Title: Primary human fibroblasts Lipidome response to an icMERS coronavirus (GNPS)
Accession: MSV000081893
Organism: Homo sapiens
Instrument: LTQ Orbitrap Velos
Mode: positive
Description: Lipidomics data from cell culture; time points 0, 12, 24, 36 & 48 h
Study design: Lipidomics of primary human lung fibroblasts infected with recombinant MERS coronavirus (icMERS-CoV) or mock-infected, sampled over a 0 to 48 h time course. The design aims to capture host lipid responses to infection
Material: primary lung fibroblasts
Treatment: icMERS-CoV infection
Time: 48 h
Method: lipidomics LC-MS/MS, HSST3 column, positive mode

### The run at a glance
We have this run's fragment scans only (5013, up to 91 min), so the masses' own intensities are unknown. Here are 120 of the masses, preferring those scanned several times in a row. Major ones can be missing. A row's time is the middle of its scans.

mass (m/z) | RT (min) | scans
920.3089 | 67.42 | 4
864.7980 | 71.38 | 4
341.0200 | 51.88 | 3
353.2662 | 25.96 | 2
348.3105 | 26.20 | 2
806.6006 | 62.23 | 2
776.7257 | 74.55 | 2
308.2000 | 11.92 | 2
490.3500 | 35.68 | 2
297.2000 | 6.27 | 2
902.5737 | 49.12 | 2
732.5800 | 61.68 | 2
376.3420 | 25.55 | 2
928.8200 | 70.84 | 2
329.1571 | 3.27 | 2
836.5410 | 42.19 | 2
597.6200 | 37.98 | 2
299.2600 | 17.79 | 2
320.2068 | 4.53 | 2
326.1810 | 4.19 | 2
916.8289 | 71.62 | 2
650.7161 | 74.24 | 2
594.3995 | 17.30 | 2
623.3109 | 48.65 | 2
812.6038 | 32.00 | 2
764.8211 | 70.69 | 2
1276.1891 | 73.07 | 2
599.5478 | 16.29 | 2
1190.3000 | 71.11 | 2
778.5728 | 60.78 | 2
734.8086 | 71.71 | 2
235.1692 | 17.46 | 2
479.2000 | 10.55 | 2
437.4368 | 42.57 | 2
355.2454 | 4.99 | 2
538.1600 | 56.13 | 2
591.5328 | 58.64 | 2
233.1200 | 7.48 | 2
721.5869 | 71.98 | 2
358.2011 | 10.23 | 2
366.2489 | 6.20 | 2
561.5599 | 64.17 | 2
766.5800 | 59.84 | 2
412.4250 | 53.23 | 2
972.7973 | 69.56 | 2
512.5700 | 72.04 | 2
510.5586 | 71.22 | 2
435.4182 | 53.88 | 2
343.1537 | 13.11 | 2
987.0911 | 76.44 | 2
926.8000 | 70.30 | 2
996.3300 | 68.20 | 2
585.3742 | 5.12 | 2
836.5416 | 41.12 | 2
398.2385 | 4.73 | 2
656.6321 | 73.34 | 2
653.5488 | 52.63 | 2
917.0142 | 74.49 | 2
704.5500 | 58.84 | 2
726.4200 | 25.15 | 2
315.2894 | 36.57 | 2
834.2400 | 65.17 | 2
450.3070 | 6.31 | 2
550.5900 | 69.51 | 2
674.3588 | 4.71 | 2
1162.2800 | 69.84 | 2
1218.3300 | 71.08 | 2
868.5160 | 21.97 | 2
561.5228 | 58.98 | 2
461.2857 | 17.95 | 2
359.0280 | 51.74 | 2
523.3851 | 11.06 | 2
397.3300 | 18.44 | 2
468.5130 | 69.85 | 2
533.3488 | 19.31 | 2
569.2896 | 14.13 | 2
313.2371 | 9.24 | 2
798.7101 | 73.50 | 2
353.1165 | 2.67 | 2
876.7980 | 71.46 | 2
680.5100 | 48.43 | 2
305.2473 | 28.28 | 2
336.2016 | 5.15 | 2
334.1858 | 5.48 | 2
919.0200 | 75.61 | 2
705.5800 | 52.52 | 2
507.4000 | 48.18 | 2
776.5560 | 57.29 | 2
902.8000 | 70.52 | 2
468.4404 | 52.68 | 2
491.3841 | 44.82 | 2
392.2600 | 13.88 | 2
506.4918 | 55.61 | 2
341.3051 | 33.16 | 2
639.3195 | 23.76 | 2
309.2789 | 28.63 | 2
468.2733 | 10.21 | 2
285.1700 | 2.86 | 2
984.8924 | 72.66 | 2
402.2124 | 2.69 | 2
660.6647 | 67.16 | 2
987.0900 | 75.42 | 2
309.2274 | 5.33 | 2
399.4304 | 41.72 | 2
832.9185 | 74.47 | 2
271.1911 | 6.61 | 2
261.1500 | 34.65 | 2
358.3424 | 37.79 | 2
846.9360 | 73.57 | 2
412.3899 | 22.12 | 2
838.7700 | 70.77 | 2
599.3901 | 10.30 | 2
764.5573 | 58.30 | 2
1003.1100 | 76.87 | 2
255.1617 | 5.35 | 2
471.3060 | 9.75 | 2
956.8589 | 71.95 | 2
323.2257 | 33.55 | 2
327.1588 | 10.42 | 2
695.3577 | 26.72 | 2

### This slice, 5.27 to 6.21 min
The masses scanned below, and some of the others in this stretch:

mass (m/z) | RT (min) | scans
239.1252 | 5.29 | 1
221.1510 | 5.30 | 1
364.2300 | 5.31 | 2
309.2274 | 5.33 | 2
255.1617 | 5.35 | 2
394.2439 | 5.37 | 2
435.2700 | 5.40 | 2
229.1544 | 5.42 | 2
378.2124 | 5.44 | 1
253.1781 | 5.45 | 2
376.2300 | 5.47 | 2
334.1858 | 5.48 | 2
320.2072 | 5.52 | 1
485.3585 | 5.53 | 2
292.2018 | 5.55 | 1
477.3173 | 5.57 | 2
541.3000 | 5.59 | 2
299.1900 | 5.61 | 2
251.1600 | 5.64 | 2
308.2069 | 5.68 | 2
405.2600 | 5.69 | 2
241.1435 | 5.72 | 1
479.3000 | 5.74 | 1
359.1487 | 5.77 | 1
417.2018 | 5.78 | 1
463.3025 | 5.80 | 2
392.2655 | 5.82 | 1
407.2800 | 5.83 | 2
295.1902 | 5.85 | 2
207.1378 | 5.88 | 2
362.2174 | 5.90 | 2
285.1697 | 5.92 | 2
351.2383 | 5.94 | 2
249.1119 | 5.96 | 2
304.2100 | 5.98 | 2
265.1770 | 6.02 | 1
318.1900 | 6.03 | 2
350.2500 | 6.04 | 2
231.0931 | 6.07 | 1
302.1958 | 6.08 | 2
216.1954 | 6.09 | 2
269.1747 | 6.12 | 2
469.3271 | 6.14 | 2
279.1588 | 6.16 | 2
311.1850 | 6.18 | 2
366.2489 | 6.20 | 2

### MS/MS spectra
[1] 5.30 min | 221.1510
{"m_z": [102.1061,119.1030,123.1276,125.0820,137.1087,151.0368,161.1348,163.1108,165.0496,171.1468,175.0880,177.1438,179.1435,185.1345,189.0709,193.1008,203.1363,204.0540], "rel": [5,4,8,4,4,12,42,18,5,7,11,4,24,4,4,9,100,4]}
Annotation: Ion formula probably C12H22NaO2+. This ion alone may not settle the call. Some main peaks are unassigned, so the spectrum may be mixed.

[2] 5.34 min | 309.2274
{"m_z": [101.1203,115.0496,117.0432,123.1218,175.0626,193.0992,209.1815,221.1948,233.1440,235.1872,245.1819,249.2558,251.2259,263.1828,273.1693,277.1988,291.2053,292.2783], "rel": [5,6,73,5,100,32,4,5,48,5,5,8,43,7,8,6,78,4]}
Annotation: Ion formula probably C15H33O6+. This scan alone may not settle the call. Some main peaks are unassigned, so the spectrum may be mixed.

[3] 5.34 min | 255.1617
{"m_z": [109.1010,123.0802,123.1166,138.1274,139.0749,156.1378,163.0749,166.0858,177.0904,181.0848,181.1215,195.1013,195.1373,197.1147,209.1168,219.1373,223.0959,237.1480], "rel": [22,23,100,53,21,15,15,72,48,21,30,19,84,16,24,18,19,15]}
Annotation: Small ions: 138.1274 C9H16N+, 123.1166 C9H15+, 109.1010 C8H13+. Formula: undetermined. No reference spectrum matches.

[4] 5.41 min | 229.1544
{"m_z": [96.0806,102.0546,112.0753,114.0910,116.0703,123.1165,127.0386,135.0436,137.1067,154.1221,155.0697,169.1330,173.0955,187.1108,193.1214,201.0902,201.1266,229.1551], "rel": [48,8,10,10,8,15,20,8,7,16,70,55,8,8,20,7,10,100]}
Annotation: Ion C11H21N2O3+, likely [M+H]+ of C11H20N2O3; structure open.
Peak assignments:
- m/z 229.1551 C11H21N2O3+ (precursor)
- m/z 169.1330 C9H17N2O+ (C2H4O2 lost)
- m/z 155.0697 C8H11O3+ (C3H10N2 lost)
- m/z 154.1221 C9H16NO+ (C2H5NO2 lost)
- m/z 137.1067 C8H13N2+ (C3H8O3 lost)
- m/z 127.0386 C6H7O3+
- m/z 123.1165 C9H15+
- m/z 116.0703 C5H10NO2+
- m/z 114.0910 C6H12NO+
- m/z 112.0753 C6H10NO+
- m/z 102.0546 C4H8NO2+
- m/z 96.0806 C6H10N+

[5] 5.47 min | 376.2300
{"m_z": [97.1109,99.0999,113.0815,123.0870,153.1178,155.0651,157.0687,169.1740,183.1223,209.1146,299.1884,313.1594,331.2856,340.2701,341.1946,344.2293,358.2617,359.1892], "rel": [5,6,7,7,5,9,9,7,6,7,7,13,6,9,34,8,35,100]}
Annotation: Ion formula probably C18H34NO7+. This scan alone may not settle the call. Some main peaks are unassigned, so the spectrum may be mixed.

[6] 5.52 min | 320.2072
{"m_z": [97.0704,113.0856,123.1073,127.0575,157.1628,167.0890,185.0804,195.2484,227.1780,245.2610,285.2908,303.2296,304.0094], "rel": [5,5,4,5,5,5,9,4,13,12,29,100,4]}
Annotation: Ion formula probably C15H30NO6+. This scan alone may not settle the call. Some main peaks are unassigned, so the spectrum may be mixed.

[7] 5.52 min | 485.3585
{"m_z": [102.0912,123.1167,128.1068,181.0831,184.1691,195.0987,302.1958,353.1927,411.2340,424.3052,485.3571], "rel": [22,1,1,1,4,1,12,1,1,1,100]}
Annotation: Ion C26H49N2O6+, likely [M+H]+ of C26H48N2O6; structure open.
Chance of each structure for C26H48N2O6 [M+H]+:
- CC1(C)CC(OC(=O)CCC(=O)OC2CC(C)(C)N(CCO)C(C)(C)C2)CC(C)(C)N1CCO: 0.49
- CCON1C(C)(C)CC(OC(=O)CCC(=O)OC2CC(C)(C)N(OCC)C(C)(C)C2)CC1(C)C: 0.08
- none of these: 0.43
Peak assignments:
- m/z 485.3571 C26H49N2O6+ (precursor)
- m/z 424.3052 C24H42NO5+ (C2H7NO lost)
- m/z 302.1958 C15H28NO5+
- m/z 195.0987 C6H15N2O5+
- m/z 184.1691 C11H22NO+
- m/z 128.1068 C7H14NO+
- m/z 123.1167 C9H15+
- m/z 102.0912 C5H12NO+

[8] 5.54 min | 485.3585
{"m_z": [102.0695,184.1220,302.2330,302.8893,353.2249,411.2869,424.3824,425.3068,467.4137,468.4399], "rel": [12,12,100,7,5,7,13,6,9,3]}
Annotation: Ion C26H49N2O6+, likely [M+H]+ of C26H48N2O6; structure open. This scan alone may not settle the call.
Chance of each structure for C26H48N2O6 [M+H]+:
- CC1(C)CC(OC(=O)CCC(=O)OC2CC(C)(C)N(CCO)C(C)(C)C2)CC(C)(C)N1CCO: 0.40
- CCON1C(C)(C)CC(OC(=O)CCC(=O)OC2CC(C)(C)N(OCC)C(C)(C)C2)CC1(C)C: 0.07
- none of these: 0.53
Peak assignments:
- m/z 411.2869 C22H39N2O5+ (C4H10O lost)
- m/z 302.2330 C16H32NO4+

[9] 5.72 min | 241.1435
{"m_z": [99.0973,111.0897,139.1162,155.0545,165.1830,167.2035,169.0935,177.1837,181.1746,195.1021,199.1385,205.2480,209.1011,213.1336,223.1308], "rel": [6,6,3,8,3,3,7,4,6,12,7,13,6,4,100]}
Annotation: Ion formula probably C13H21O4+. This spectrum alone may not be enough to confirm it.
Peak assignments:
- m/z 223.1308 C13H19O3+ (H2O lost)
- m/z 195.1021 C11H15O3+ (C2H6O lost)

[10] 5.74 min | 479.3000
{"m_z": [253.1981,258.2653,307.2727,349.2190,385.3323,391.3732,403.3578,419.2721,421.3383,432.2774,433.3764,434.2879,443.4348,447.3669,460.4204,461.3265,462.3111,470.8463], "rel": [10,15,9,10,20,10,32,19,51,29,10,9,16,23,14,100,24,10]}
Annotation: Ion formula probably C27H43O7+. This scan alone may not settle the call. Some main peaks are unassigned, so the spectrum may be mixed.

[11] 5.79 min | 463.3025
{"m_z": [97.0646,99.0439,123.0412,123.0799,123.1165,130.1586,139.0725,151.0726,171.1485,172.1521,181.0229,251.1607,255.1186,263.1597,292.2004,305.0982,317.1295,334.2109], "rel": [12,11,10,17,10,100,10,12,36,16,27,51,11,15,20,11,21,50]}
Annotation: Small ions: 130.1586 C8H20N+, 123.1165 C9H15+. Formula: undetermined. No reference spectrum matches.

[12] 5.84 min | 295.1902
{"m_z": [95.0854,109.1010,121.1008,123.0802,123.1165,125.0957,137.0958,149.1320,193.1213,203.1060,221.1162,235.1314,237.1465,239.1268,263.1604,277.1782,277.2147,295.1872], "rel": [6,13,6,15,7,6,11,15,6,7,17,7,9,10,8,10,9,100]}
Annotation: The ion is C17H27O4+.
Peak assignments:
- m/z 295.1872 C17H27O4+ (precursor)
- m/z 277.1782 C17H25O3+ (H2O lost)
- m/z 239.1268 C13H19O4+ (C4H8 lost)
- m/z 237.1465 C14H21O3+ (C3H6O lost)
- m/z 235.1314 C14H19O3+ (C3H8O lost)
- m/z 221.1162 C13H17O3+ (C4H10O lost)
- m/z 193.1213 C12H17O2+
- m/z 149.1320 C11H17+
- m/z 137.0958 C9H13O+
- m/z 125.0957 C8H13O+
- m/z 123.1165 C9H15+
- m/z 123.0802 C8H11O+
- m/z 121.1008 C9H13+
- m/z 109.1010 C8H13+
- m/z 95.0854 C7H11+

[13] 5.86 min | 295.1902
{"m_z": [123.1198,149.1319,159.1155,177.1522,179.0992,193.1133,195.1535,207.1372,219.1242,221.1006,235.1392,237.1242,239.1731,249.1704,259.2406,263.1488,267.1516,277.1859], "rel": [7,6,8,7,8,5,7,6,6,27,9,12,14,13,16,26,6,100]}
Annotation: Ion formula probably C17H27O4+. Some main peaks are unassigned, so the spectrum may be mixed.

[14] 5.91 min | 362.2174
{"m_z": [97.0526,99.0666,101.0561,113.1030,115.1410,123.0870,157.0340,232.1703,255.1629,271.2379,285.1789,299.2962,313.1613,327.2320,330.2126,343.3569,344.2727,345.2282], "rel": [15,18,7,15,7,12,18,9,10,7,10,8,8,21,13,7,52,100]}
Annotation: Ion formula probably C17H32NO7+. This scan alone may not settle the call. Some main peaks are unassigned, so the spectrum may be mixed.

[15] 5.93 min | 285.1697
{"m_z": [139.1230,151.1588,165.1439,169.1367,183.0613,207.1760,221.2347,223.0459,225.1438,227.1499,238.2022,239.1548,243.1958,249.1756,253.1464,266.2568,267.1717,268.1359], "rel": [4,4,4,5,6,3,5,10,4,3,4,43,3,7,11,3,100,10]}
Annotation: Ion formula probably C15H25O5+. This scan alone may not settle the call. Some main peaks are unassigned, so the spectrum may be mixed.

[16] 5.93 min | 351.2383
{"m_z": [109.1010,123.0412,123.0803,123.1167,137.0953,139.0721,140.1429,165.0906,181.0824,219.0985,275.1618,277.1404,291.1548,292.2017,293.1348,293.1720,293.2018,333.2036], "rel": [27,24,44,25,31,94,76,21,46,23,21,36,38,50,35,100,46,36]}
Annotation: Ion formula probably C17H35O7+. This spectrum alone may not be enough to confirm it.

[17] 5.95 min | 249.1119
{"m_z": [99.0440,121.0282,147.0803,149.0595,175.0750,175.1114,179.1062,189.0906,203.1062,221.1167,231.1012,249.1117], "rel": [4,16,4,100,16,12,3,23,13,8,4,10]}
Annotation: The ion is C14H17O4+.
Peak assignments:
- m/z 249.1117 C14H17O4+ (precursor)
- m/z 231.1012 C14H15O3+ (H2O lost)
- m/z 221.1167 C13H17O3+ (CO lost)
- m/z 203.1062 C13H15O2+ (CH2O2 lost)
- m/z 189.0906 C12H13O2+ (C2H4O2 lost)
- m/z 175.1114 C12H15O+ (C2H2O3 lost)
- m/z 175.0750 C11H11O2+ (C3H6O2 lost)
- m/z 149.0595 C9H9O2+
- m/z 121.0282 C7H5O2+
- m/z 99.0440 C5H7O2+

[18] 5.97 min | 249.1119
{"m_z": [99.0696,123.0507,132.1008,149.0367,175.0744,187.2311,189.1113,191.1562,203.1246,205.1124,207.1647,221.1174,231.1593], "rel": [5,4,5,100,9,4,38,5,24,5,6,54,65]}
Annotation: Ion formula probably C14H17O4+. Some main peaks are unassigned, so the spectrum may be mixed.

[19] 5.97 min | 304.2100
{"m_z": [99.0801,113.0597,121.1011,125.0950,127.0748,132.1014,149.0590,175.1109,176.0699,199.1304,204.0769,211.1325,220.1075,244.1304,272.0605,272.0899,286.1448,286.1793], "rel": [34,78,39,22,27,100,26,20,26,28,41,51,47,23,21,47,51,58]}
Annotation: Small ions: 121.1011 C9H13+. Tentative formulas, best first: C15H30NO5+, score 0.21. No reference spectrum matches.

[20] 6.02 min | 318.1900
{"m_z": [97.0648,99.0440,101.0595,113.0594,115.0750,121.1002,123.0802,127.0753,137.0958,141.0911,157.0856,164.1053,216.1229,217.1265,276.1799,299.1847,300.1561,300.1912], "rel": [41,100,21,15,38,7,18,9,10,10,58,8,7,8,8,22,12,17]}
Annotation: Tentative formulas, best first: C15H28NO6+, score 0.39. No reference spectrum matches.

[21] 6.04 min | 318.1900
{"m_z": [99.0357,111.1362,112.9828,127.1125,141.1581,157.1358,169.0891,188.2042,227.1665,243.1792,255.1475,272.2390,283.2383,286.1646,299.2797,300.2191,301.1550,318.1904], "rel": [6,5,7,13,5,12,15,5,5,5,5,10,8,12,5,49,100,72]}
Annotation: The ion is C15H28NO6+. This scan alone may not settle the call.

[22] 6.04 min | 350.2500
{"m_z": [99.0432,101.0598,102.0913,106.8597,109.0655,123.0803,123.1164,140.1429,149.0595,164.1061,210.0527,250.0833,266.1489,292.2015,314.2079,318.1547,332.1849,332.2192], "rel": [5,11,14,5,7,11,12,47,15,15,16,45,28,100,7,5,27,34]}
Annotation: Small ions: 140.1429 C9H18N+, 123.1164 C9H15+, 109.0655 C7H9O+. Formula: undetermined. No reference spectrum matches.

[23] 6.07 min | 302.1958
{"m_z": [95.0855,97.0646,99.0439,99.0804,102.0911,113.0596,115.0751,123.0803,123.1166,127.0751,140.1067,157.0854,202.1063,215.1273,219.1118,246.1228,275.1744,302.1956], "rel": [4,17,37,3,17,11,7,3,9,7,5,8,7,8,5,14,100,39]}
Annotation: Ion formula probably C15H28NO5+. This spectrum alone may not be enough to confirm it.
Peak assignments:
- m/z 302.1956 C15H28NO5+ (precursor)
- m/z 215.1273 C11H19O4+ (C4H9NO lost)
- m/z 202.1063 C9H16NO4+
- m/z 157.0854 C8H13O3+
- m/z 127.0751 C7H11O2+
- m/z 123.1166 C9H15+
- m/z 115.0751 C6H11O2+
- m/z 113.0596 C6H9O2+
- m/z 99.0439 C5H7O2+
- m/z 97.0646 C6H9O+
- m/z 95.0855 C7H11+

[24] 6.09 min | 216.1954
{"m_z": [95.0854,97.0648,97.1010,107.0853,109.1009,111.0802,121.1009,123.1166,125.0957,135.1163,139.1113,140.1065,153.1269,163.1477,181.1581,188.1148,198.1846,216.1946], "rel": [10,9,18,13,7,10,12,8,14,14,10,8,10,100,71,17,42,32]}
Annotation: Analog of 3-hydroxylauric acid (CCCCCCCCCC(O)CC(=O)O); mass difference -0.9840, +HN -O. So [M+H]+ of C12H25NO2. Treat the relationship as a lead only.
Peak assignments:
- m/z 216.1946 C12H26NO2+ (precursor)
- m/z 198.1846 C12H24NO+ (H2O lost)
- m/z 181.1581 C12H21O+ (H2O + NH3 lost)
- m/z 163.1477 C12H19+ (2 H2O + NH3 lost)
- m/z 139.1113 C9H15O+
- m/z 135.1163 C10H15+
- m/z 123.1166 C9H15+
- m/z 121.1009 C9H13+
- m/z 111.0802 C7H11O+
- m/z 109.1009 C8H13+
- m/z 107.0853 C8H11+
- m/z 97.1010 C7H13+
- m/z 97.0648 C6H9O+
- m/z 95.0854 C7H11+

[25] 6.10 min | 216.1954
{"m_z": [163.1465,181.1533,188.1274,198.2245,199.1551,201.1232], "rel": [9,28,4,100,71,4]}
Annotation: Ion formula probably C12H26NO2+. Some main peaks are unassigned, so the spectrum may be mixed.

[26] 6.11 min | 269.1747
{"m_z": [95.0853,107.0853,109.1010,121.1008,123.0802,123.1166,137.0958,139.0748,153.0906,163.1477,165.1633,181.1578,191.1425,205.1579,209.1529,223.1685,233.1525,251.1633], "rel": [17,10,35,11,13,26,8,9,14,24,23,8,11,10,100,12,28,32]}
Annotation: The ion is C15H25O4+.
Peak assignments:
- m/z 251.1633 C15H23O3+ (H2O lost)
- m/z 233.1525 C15H21O2+ (2 H2O lost)
- m/z 223.1685 C14H23O2+ (CH2O2 lost)
- m/z 209.1529 C13H21O2+ (C2H4O2 lost)
- m/z 205.1579 C14H21O+ (CH2O2 + H2O lost)
- m/z 191.1425 C13H19O+ (C2H6O3 lost)
- m/z 181.1578 C12H21O+ (C3H4O3 lost)
- m/z 165.1633 C12H21+
- m/z 163.1477 C12H19+
- m/z 153.0906 C9H13O2+
- m/z 139.0748 C8H11O2+
- m/z 137.0958 C9H13O+
- m/z 123.1166 C9H15+
- m/z 123.0802 C8H11O+
- m/z 121.1008 C9H13+
- m/z 109.1010 C8H13+
- m/z 107.0853 C8H11+
- m/z 95.0853 C7H11+

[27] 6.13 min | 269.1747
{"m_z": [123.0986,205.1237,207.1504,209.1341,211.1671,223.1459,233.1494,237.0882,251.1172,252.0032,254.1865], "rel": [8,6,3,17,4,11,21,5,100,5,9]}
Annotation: The ion is C15H25O4+. This scan alone may not settle the call. Some main peaks are unassigned, so the spectrum may be mixed.

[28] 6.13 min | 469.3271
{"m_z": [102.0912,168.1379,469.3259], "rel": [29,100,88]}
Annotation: Tentative formulas, best first: C25H45N2O6+, score 0.26. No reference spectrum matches.

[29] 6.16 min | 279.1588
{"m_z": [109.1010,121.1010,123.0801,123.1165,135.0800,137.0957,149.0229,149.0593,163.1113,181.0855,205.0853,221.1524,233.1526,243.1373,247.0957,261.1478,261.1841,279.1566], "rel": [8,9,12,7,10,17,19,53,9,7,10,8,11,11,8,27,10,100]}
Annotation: The ion is C16H23O4+.
Peak assignments:
- m/z 279.1566 C16H23O4+ (precursor)
- m/z 261.1478 C16H21O3+ (H2O lost)
- m/z 243.1373 C16H19O2+ (2 H2O lost)
- m/z 233.1526 C15H21O2+ (CH2O2 lost)
- m/z 221.1524 C14H21O2+ (C2H2O2 lost)
- m/z 205.0853 C12H13O3+ (C4H10O lost)
- m/z 181.0855 C10H13O3+ (C6H10O lost)
- m/z 163.1113 C11H15O+
- m/z 149.0593 C9H9O2+
- m/z 149.0229 C8H5O3+
- m/z 137.0957 C9H13O+
- m/z 135.0800 C9H11O+
- m/z 123.1165 C9H15+
- m/z 123.0801 C8H11O+
- m/z 121.1010 C9H13+
- m/z 109.1010 C8H13+

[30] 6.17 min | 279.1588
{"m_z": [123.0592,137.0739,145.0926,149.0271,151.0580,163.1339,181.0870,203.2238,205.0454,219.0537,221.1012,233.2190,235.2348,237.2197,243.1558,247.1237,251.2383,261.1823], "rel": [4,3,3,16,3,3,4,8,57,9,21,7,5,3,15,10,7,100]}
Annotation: The ion is C16H23O4+. This scan alone may not settle the call. Some main peaks are unassigned, so the spectrum may be mixed.

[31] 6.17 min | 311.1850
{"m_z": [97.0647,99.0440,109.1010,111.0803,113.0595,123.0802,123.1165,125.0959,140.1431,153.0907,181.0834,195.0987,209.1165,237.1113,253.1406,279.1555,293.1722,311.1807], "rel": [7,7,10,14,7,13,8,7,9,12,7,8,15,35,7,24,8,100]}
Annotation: Small ions: 140.1431 C9H18N+, 123.1165 C9H15+, 109.1010 C8H13+. Formula: undetermined. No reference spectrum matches.

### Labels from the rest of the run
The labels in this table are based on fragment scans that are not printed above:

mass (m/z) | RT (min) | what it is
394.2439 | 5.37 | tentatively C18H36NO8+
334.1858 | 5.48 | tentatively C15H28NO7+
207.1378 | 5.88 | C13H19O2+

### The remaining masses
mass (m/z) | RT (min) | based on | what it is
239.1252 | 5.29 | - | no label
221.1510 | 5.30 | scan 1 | tentatively C12H22NaO2+ (the spectrum may be mixed)
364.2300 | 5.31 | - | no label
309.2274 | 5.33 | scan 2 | tentatively C15H33O6+ (the spectrum may be mixed)
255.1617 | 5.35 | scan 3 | no label
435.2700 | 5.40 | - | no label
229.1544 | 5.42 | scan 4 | probably C11H20N2O3 [M+H]+
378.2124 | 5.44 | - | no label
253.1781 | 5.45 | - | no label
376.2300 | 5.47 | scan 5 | tentatively C18H34NO7+ (the spectrum may be mixed)
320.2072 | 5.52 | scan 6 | tentatively C15H30NO6+ (the spectrum may be mixed)
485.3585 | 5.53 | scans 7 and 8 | probably C26H48N2O6 [M+H]+
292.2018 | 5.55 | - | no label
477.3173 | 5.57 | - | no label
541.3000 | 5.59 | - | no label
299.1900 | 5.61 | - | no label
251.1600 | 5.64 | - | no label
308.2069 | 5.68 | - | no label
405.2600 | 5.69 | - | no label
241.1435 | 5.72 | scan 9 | tentatively C13H21O4+
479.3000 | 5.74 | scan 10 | tentatively C27H43O7+ (the spectrum may be mixed)
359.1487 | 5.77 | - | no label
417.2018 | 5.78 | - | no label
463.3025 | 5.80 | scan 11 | no label
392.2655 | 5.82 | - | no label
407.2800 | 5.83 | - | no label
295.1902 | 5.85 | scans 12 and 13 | C17H27O4+
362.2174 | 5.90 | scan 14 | tentatively C17H32NO7+ (the spectrum may be mixed)
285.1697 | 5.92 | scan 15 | tentatively C15H25O5+ (the spectrum may be mixed)
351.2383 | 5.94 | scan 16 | tentatively C17H35O7+
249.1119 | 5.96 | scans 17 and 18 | C14H17O4+
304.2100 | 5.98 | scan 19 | no label
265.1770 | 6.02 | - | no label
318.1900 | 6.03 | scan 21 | probably C15H28NO6+
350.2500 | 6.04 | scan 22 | no label
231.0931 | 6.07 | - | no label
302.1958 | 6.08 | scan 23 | tentatively C15H28NO5+
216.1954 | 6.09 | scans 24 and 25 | probably C12H25NO2 [M+H]+
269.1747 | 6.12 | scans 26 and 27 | C15H25O4+
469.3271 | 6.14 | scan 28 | no label
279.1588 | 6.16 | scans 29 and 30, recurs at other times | C16H23O4+ (perhaps background, or a peak's tail)
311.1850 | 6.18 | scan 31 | no label
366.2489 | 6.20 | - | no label